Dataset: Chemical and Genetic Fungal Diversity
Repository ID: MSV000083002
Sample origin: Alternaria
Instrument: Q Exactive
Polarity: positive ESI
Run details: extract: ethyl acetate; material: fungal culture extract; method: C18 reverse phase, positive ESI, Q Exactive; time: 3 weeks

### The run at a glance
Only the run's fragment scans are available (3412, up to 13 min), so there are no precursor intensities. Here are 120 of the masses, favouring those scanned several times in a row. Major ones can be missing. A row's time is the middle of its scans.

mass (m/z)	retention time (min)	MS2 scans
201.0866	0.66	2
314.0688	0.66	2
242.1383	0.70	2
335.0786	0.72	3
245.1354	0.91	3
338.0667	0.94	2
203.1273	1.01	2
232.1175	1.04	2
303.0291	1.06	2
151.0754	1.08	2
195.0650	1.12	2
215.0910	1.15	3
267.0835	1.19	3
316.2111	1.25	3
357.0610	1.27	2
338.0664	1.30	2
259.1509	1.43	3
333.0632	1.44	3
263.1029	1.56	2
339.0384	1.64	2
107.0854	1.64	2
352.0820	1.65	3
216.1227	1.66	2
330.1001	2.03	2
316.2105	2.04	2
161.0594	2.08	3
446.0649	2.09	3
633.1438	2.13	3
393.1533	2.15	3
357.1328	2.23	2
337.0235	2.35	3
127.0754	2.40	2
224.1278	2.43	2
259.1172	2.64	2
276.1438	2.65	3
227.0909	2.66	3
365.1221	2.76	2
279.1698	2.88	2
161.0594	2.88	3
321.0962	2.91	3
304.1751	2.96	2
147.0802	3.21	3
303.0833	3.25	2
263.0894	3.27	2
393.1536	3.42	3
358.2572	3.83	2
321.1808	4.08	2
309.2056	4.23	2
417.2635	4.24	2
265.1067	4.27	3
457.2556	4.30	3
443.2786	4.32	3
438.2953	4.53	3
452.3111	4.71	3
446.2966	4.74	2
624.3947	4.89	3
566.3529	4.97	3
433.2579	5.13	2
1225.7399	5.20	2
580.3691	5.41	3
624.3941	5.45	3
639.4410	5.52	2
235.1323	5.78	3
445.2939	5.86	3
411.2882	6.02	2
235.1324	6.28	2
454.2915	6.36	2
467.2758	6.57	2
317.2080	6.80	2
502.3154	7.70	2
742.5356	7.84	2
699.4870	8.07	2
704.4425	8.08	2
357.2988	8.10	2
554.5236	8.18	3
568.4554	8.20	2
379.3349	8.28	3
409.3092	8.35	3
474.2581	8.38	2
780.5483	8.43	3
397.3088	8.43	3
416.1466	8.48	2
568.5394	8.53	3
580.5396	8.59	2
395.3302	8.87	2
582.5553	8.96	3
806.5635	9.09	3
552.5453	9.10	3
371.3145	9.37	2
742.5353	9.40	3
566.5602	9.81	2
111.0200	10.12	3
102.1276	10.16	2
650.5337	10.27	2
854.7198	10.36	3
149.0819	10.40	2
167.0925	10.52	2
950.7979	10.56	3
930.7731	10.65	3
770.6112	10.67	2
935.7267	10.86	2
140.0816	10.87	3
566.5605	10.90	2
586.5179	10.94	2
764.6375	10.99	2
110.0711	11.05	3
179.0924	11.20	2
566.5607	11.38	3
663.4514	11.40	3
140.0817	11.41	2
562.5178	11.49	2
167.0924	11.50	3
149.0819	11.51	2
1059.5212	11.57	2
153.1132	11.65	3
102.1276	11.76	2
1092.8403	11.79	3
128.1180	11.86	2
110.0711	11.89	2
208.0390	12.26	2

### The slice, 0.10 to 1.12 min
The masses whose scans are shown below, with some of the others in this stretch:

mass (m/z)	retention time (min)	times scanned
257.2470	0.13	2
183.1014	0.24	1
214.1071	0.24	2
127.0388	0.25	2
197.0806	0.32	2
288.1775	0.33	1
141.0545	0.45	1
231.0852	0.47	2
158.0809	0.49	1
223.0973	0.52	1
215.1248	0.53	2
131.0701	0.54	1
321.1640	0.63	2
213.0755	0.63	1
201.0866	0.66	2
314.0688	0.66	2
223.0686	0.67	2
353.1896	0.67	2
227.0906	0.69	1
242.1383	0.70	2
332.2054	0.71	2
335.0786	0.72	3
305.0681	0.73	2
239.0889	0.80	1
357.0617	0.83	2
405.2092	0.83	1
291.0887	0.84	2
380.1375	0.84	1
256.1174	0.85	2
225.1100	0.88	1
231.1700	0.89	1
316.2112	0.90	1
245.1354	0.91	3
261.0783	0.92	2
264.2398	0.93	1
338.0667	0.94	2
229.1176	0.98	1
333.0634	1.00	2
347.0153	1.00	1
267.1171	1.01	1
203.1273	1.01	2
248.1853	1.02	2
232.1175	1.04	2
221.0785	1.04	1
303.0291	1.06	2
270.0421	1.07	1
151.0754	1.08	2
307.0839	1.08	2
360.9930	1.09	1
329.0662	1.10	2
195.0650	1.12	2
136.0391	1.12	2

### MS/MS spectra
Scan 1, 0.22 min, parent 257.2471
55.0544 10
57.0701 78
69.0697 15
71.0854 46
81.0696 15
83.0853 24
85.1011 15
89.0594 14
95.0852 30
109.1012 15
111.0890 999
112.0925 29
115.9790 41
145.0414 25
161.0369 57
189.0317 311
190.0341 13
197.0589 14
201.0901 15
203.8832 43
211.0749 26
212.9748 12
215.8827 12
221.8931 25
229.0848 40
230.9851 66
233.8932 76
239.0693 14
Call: Ion formula probably C16H33O2+. Some main peaks are unassigned, so the spectrum may be mixed.

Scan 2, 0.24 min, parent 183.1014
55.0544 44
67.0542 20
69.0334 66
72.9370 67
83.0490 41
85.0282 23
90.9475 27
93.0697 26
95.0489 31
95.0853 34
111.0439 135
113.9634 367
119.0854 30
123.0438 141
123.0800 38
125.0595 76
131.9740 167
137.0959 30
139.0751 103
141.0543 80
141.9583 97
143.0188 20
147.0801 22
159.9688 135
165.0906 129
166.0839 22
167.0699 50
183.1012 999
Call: Likely formula C10H14O3 ([M+H]+, ion C10H15O3+).
Fragment ions:
183.1012 precursor
167.0699 C9H11O3+
165.0906 C10H13O2+
147.0801 C10H11O+
141.0543 C7H9O3+
139.0751 C8H11O2+
137.0959 C9H13O+
125.0595 C7H9O2+
123.0800 C8H11O+
123.0438 C7H7O2+
119.0854 C9H11+
111.0439 C6H7O2+
95.0853 C7H11+
95.0489 C6H7O+
93.0697 C7H9+
85.0282 C4H5O2+
83.0490 C5H7O+
69.0334 C4H5O+
67.0542 C5H7+
55.0544 C4H7+

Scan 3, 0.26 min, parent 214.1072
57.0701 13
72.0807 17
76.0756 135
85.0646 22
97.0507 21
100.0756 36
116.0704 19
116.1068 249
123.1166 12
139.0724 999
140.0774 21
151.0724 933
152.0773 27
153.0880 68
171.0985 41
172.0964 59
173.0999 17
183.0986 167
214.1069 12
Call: Ion formula C10H16NO4+; adduct and structure open. This scan alone may not settle the call. Some main peaks are unassigned, so the spectrum may be mixed.

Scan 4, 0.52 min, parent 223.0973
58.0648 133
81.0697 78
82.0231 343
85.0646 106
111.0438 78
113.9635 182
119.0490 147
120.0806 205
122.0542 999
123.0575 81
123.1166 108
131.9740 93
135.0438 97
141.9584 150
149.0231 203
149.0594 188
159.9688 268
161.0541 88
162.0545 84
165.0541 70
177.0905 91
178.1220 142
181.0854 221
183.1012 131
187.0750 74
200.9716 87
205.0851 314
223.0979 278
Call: By mass alone: 111.0438 C6H7O2+, 85.0646 C5H9O+, 81.0697 C6H9+, 58.0648 C3H8N+.

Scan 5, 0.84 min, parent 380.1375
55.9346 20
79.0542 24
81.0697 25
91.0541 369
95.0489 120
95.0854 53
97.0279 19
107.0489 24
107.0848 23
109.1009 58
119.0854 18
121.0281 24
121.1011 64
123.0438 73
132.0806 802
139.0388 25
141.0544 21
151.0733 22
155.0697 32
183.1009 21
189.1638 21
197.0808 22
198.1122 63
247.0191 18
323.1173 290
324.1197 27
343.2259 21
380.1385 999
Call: Tentatively Benzomalvin B, CN1C(=O)c2ccccc2-n2c(nc3ccccc3c2=O)C1=Cc1ccccc1 (C24H17N3O2, [M+H]+). Class: Pyrimidodiazepines.
Fragment ions:
380.1385 precursor
323.1173 C22H15N2O+
132.0806 C9H10N+
123.0438 C7H7O2+
95.0489 C6H7O+
91.0541 C7H7+
Chance of each structure for C24H17N3O2 [M+H]+:
0.68 Benzomalvin B, CN1C(=O)c2ccccc2-n2c(nc3ccccc3c2=O)C1=Cc1ccccc1
0.32 not listed

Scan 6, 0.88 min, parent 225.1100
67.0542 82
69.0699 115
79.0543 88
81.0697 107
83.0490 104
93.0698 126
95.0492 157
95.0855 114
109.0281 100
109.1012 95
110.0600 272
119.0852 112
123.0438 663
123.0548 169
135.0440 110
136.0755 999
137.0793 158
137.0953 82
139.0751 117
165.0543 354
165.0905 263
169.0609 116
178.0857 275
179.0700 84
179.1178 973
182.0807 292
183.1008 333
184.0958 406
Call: Precursor loses C2H2O to 183.1008. By mass alone: 169.0609 C7H9N2O3+, 123.0438 C7H7O2+, 119.0852 C9H11+, 109.1012 C8H13+, 109.0281 C6H5O2+, 95.0855 C7H11+, 83.0490 C5H7O+, 81.0697 C6H9+, 69.0699 C5H9+, 67.0542 C5H7+.

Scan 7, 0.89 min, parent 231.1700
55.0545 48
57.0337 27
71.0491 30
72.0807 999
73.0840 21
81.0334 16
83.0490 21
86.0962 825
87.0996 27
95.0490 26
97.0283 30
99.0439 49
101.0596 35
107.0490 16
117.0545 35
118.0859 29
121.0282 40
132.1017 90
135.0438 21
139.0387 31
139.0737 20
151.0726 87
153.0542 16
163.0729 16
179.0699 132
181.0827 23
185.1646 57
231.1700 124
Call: Likely formula C11H22N2O3 ([M+H]+, ion C11H23N2O3+). Class: Carboxylic acids and derivatives.
Fragment ions:
231.1700 precursor
185.1646 C10H21N2O+
132.1017 C6H14NO2+
99.0439 C5H7O2+
86.0962 C5H12N+
72.0807 C4H10N+
55.0545 C4H7+
Chance of each structure for C11H22N2O3 [M+H]+:
0.14 Valylleucine, CC(C)CC(NC(=O)C(N)C(C)C)C(=O)O
0.06 ValylIsoleucine, CCC(C)C(NC(=O)C(N)C(C)C)C(=O)O
0.80 not listed

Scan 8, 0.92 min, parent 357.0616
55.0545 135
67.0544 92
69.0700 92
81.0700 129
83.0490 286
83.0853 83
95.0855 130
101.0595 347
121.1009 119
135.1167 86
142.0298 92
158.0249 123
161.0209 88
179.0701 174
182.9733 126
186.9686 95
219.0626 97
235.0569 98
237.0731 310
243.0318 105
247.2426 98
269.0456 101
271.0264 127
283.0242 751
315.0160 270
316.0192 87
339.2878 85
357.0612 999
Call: Precursor loses C3H6 to 315.0160. By mass alone: 135.1167 C10H15+, 121.1009 C9H13+, 101.0595 C5H9O2+, 95.0855 C7H11+, 83.0853 C6H11+, 83.0490 C5H7O+, 81.0700 C6H9+, 69.0700 C5H9+, 67.0544 C5H7+, 55.0545 C4H7+.

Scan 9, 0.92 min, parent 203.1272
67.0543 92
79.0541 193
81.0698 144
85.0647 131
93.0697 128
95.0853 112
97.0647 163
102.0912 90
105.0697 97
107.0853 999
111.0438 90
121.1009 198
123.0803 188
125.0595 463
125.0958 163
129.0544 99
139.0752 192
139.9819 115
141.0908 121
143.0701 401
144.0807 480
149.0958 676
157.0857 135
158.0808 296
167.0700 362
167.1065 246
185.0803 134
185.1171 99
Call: Likely formula C10H18O4 ([M+H]+, ion C10H19O4+).
Fragment ions:
185.1171 C10H17O3+
167.1065 C10H15O2+
157.0857 C8H13O3+
149.0958 C10H13O+
143.0701 C7H11O3+
141.0908 C8H13O2+
139.0752 C8H11O2+
129.0544 C6H9O3+
125.0958 C8H13O+
125.0595 C7H9O2+
123.0803 C8H11O+
121.1009 C9H13+
111.0438 C6H7O2+
107.0853 C8H11+
105.0697 C8H9+
97.0647 C6H9O+
95.0853 C7H11+
93.0697 C7H9+
85.0647 C5H9O+
81.0698 C6H9+
79.0541 C6H7+
67.0543 C5H7+

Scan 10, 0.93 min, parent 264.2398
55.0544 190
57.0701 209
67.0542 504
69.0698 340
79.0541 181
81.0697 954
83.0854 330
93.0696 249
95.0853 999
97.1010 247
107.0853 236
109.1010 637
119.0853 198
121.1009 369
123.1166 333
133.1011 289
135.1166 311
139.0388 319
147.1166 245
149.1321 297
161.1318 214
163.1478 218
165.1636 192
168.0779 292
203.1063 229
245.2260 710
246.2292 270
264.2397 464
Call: Ion formula C18H31O+; adduct and structure open. The selected precursor is its M+1 isotope peak.

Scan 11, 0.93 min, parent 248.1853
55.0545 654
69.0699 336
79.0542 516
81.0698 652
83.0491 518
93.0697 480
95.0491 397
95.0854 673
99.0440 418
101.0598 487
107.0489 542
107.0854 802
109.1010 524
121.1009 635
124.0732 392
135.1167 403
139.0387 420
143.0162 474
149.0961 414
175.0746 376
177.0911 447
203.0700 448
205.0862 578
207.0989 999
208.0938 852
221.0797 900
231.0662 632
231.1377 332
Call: Ion formula probably C12H26NO4+. This scan alone may not settle the call.
Fragment ions:
149.0961 C10H13O+
135.1167 C10H15+
121.1009 C9H13+
109.1010 C8H13+
107.0854 C8H11+
107.0489 C7H7O+
101.0598 C5H9O2+
99.0440 C5H7O2+
95.0854 C7H11+
95.0491 C6H7O+
93.0697 C7H9+
83.0491 C5H7O+
81.0698 C6H9+
79.0542 C6H7+
69.0699 C5H9+
55.0545 C4H7+

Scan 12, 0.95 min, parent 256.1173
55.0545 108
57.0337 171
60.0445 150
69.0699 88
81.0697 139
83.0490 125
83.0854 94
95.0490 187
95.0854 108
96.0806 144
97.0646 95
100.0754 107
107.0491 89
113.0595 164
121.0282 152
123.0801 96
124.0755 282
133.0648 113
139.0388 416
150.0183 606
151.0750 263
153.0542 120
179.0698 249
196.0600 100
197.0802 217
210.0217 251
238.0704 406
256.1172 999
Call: Ion formula C12H18NO5+; adduct and structure open. This scan alone may not settle the call.
Fragment ions:
256.1172 precursor
197.0802 C10H13O4+
196.0600 C9H10NO4+
179.0698 C10H11O3+
153.0542 C8H9O3+
151.0750 C9H11O2+
139.0388 C7H7O3+
133.0648 C9H9O+
123.0801 C8H11O+
121.0282 C7H5O2+
113.0595 C6H9O2+
107.0491 C7H7O+
97.0646 C6H9O+
95.0854 C7H11+
95.0490 C6H7O+
83.0854 C6H11+
83.0490 C5H7O+
81.0697 C6H9+
69.0699 C5H9+
57.0337 C3H5O+
55.0545 C4H7+

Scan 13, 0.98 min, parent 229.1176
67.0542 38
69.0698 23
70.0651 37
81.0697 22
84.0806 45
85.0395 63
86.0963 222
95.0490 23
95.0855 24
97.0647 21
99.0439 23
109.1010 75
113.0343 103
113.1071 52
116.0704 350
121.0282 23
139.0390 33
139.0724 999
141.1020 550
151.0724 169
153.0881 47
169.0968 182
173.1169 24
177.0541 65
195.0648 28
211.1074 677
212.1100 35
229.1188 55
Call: Likely formula C10H16N2O4 ([M+H]+, ion C10H17N2O4+). Class: Carboxylic acids and derivatives.
Fragment ions:
229.1188 precursor
211.1074 C10H15N2O3+
169.0968 C8H13N2O2+
141.1020 C7H13N2O+
116.0704 C5H10NO2+
113.1071 C6H13N2+
113.0343 C4H5N2O2+
109.1010 C8H13+
86.0963 C5H12N+
85.0395 C3H5N2O+
84.0806 C5H10N+
Chance of each structure for C10H16N2O4 [M+H]+:
0.23 CC(C)CC1NC(=O)C(CC(=O)O)NC1=O
0.77 not listed

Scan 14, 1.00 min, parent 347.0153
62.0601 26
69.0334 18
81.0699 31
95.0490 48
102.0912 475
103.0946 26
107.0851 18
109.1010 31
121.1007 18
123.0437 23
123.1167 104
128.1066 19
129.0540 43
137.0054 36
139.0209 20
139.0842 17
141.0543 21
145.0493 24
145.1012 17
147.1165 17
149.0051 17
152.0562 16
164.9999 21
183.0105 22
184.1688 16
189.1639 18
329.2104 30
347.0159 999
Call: By mass alone: 145.0493 C6H9O4+, 129.0540 C6H9O3+, 123.1167 C9H15+, 109.1010 C8H13+, 102.0912 C5H12NO+, 95.0490 C6H7O+, 81.0699 C6H9+, 62.0601 C2H8NO+.

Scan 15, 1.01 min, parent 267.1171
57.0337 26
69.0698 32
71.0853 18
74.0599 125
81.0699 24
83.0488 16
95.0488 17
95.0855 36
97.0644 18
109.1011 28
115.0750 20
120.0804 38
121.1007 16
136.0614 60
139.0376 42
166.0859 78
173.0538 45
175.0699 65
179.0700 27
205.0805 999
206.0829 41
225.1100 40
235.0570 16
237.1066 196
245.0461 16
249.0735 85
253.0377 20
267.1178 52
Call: Likely formula C8H16N6O3 ([M+Na]+, ion C8H16N6NaO3+).
Fragment ions:
267.1178 precursor
237.1066 C7H14N6NaO2+
205.0805 C6H10N6NaO+
136.0614 C5H6N5+
74.0599 C3H8NO+
Chance of each structure for C8H16N6O3 [M+Na]+:
0.47 COCN(COC)c1nc(N)nc(NCO)n1
0.10 COCNc1nc(NCO)nc(NCOC)n1
0.05 COCNc1nc(N)nc(N(CO)COC)n1
0.38 not listed

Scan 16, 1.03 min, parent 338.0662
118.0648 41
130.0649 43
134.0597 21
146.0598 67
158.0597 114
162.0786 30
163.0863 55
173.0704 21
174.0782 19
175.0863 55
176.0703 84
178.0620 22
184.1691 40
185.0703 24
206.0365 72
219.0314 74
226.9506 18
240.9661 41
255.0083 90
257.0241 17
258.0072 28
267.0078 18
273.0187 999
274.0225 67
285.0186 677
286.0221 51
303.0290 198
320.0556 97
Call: Likely formula C12H14Cl2N2O4 ([M+NH4]+, ion C12H18Cl2N3O4+). Class: Benzene and substituted derivatives.
Fragment ions:
320.0556 C12H16Cl2N3O3+
303.0290 C12H13Cl2N2O3+
285.0186 C12H11Cl2N2O2+
273.0187 C11H11Cl2N2O2+
255.0083 C11H9Cl2N2O+
219.0314 C11H8ClN2O+
206.0365 C11H9ClNO+
176.0703 C10H10NO2+
175.0863 C10H11N2O+
163.0863 C9H11N2O+
158.0597 C10H8NO+
146.0598 C9H8NO+
130.0649 C9H8N+
118.0648 C8H8N+
Chance of each structure for C12H14Cl2N2O4 [M+NH4]+:
0.18 NC(=O)c1ccc(C(O)C(CO)NC(=O)C(Cl)Cl)cc1
0.12 O=CNc1ccc(C(O)C(CO)NC(=O)C(Cl)Cl)cc1 (in silico)
0.70 not listed

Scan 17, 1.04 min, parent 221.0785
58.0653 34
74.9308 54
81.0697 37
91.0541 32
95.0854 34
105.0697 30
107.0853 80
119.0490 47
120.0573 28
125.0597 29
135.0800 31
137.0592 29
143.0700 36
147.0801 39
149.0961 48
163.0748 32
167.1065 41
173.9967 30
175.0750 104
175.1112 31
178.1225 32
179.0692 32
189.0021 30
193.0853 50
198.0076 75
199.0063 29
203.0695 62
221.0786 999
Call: Ion formula probably C10H14NaO4+. Another ion of the same compound would help confirm this.
Fragment ions:
221.0786 precursor
179.0692 C10H11O3+
163.0748 C10H11O2+
147.0801 C10H11O+
143.0700 C7H11O3+
137.0592 C8H9O2+
135.0800 C9H11O+
125.0597 C7H9O2+
120.0573 C8H8O+•
119.0490 C8H7O+
107.0853 C8H11+
105.0697 C8H9+
95.0854 C7H11+
91.0541 C7H7+
81.0697 C6H9+

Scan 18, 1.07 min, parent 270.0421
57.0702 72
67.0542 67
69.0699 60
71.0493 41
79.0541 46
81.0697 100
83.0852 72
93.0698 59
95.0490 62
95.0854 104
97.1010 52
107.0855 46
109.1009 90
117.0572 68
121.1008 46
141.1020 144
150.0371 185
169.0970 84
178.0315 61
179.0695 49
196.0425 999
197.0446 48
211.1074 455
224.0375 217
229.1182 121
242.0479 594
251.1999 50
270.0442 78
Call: Precursor loses CO to 242.0479, CH2O2 to 224.0375, C2H2O3 to 196.0425. By mass alone: 95.0854 C7H11+, 95.0490 C6H7O+, 93.0698 C7H9+, 81.0697 C6H9+, 69.0699 C5H9+, 67.0542 C5H7+, 57.0702 C4H9+.

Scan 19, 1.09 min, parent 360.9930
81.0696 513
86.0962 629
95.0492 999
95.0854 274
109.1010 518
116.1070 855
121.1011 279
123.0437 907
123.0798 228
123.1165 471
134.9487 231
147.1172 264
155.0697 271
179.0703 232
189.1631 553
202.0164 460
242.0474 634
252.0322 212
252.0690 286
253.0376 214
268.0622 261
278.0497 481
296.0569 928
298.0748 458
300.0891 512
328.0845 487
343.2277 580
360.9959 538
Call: By mass alone: 155.0697 C8H11O3+, 123.1165 C9H15+, 123.0437 C7H7O2+, 121.1011 C9H13+, 116.1070 C6H14NO+, 109.1010 C8H13+, 95.0854 C7H11+, 95.0492 C6H7O+, 86.0962 C5H12N+, 81.0696 C6H9+.

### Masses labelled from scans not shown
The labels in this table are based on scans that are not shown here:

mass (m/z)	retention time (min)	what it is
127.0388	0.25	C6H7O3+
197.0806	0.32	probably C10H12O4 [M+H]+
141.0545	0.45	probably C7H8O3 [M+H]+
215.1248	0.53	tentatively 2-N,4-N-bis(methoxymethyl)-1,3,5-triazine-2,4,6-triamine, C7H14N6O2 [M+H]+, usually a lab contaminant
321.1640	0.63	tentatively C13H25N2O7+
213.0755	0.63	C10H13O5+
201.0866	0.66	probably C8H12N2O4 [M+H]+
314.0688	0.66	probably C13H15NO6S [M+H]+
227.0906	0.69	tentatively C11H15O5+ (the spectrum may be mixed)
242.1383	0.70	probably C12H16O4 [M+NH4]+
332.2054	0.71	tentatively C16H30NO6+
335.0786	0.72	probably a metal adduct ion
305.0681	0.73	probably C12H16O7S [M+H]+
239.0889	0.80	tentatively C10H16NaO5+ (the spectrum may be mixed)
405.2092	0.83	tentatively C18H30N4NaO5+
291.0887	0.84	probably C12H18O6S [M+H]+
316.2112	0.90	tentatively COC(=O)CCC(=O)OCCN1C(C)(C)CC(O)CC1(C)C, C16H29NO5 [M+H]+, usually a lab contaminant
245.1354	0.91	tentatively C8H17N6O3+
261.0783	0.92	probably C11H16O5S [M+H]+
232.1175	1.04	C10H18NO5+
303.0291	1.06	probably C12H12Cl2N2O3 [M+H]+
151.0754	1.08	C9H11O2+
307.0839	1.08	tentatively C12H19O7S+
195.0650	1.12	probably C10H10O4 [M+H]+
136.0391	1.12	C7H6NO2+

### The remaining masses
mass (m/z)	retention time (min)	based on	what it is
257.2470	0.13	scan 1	tentatively C16H33O2+ (the spectrum may be mixed)
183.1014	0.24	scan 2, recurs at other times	probably C10H14O3 [M+H]+ (perhaps background, or a peak's tail)
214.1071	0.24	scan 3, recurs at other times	probably C10H16NO4+ (the spectrum may be mixed) (perhaps background, or a peak's tail)
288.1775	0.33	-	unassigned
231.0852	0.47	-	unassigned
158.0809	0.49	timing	probably [M+NH4]+ of the molecule that gives 141.0545 (C7H8O3)
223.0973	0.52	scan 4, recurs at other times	unassigned (perhaps background, or a peak's tail)
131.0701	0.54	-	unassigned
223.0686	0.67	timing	probably [M+Na]+ of the molecule that gives 201.0866 (C8H12N2O4)
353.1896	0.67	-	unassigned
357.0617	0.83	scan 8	unassigned
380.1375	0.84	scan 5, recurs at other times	tentatively Benzomalvin B, C24H17N3O2 [M+H]+ (perhaps background, or a peak's tail)
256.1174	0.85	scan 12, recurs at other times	probably C12H18NO5+ (perhaps background, or a peak's tail)
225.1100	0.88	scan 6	unassigned
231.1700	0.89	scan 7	probably C11H22N2O3 [M+H]+
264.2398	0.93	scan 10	perhaps an isotope peak of C18H31O+
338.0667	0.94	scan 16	probably C12H14Cl2N2O4 [M+NH4]+
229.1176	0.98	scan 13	probably C10H16N2O4 [M+H]+
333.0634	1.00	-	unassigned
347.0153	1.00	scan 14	unassigned
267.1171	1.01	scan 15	probably C8H16N6O3 [M+Na]+
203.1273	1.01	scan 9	probably C10H18O4 [M+H]+
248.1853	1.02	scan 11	tentatively C12H26NO4+
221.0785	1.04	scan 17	tentatively C10H14NaO4+
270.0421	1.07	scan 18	unassigned
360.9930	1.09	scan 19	unassigned
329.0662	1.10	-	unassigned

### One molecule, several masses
- At 0.45 min, 2 masses probably come from one molecule, C7H8O3: 141.0545 [M+H]+ and 158.0809 [M+NH4]+.
- At 0.66 min, 2 masses probably come from one molecule, C8H12N2O4: 201.0866 [M+H]+ and 223.0686 [M+Na]+.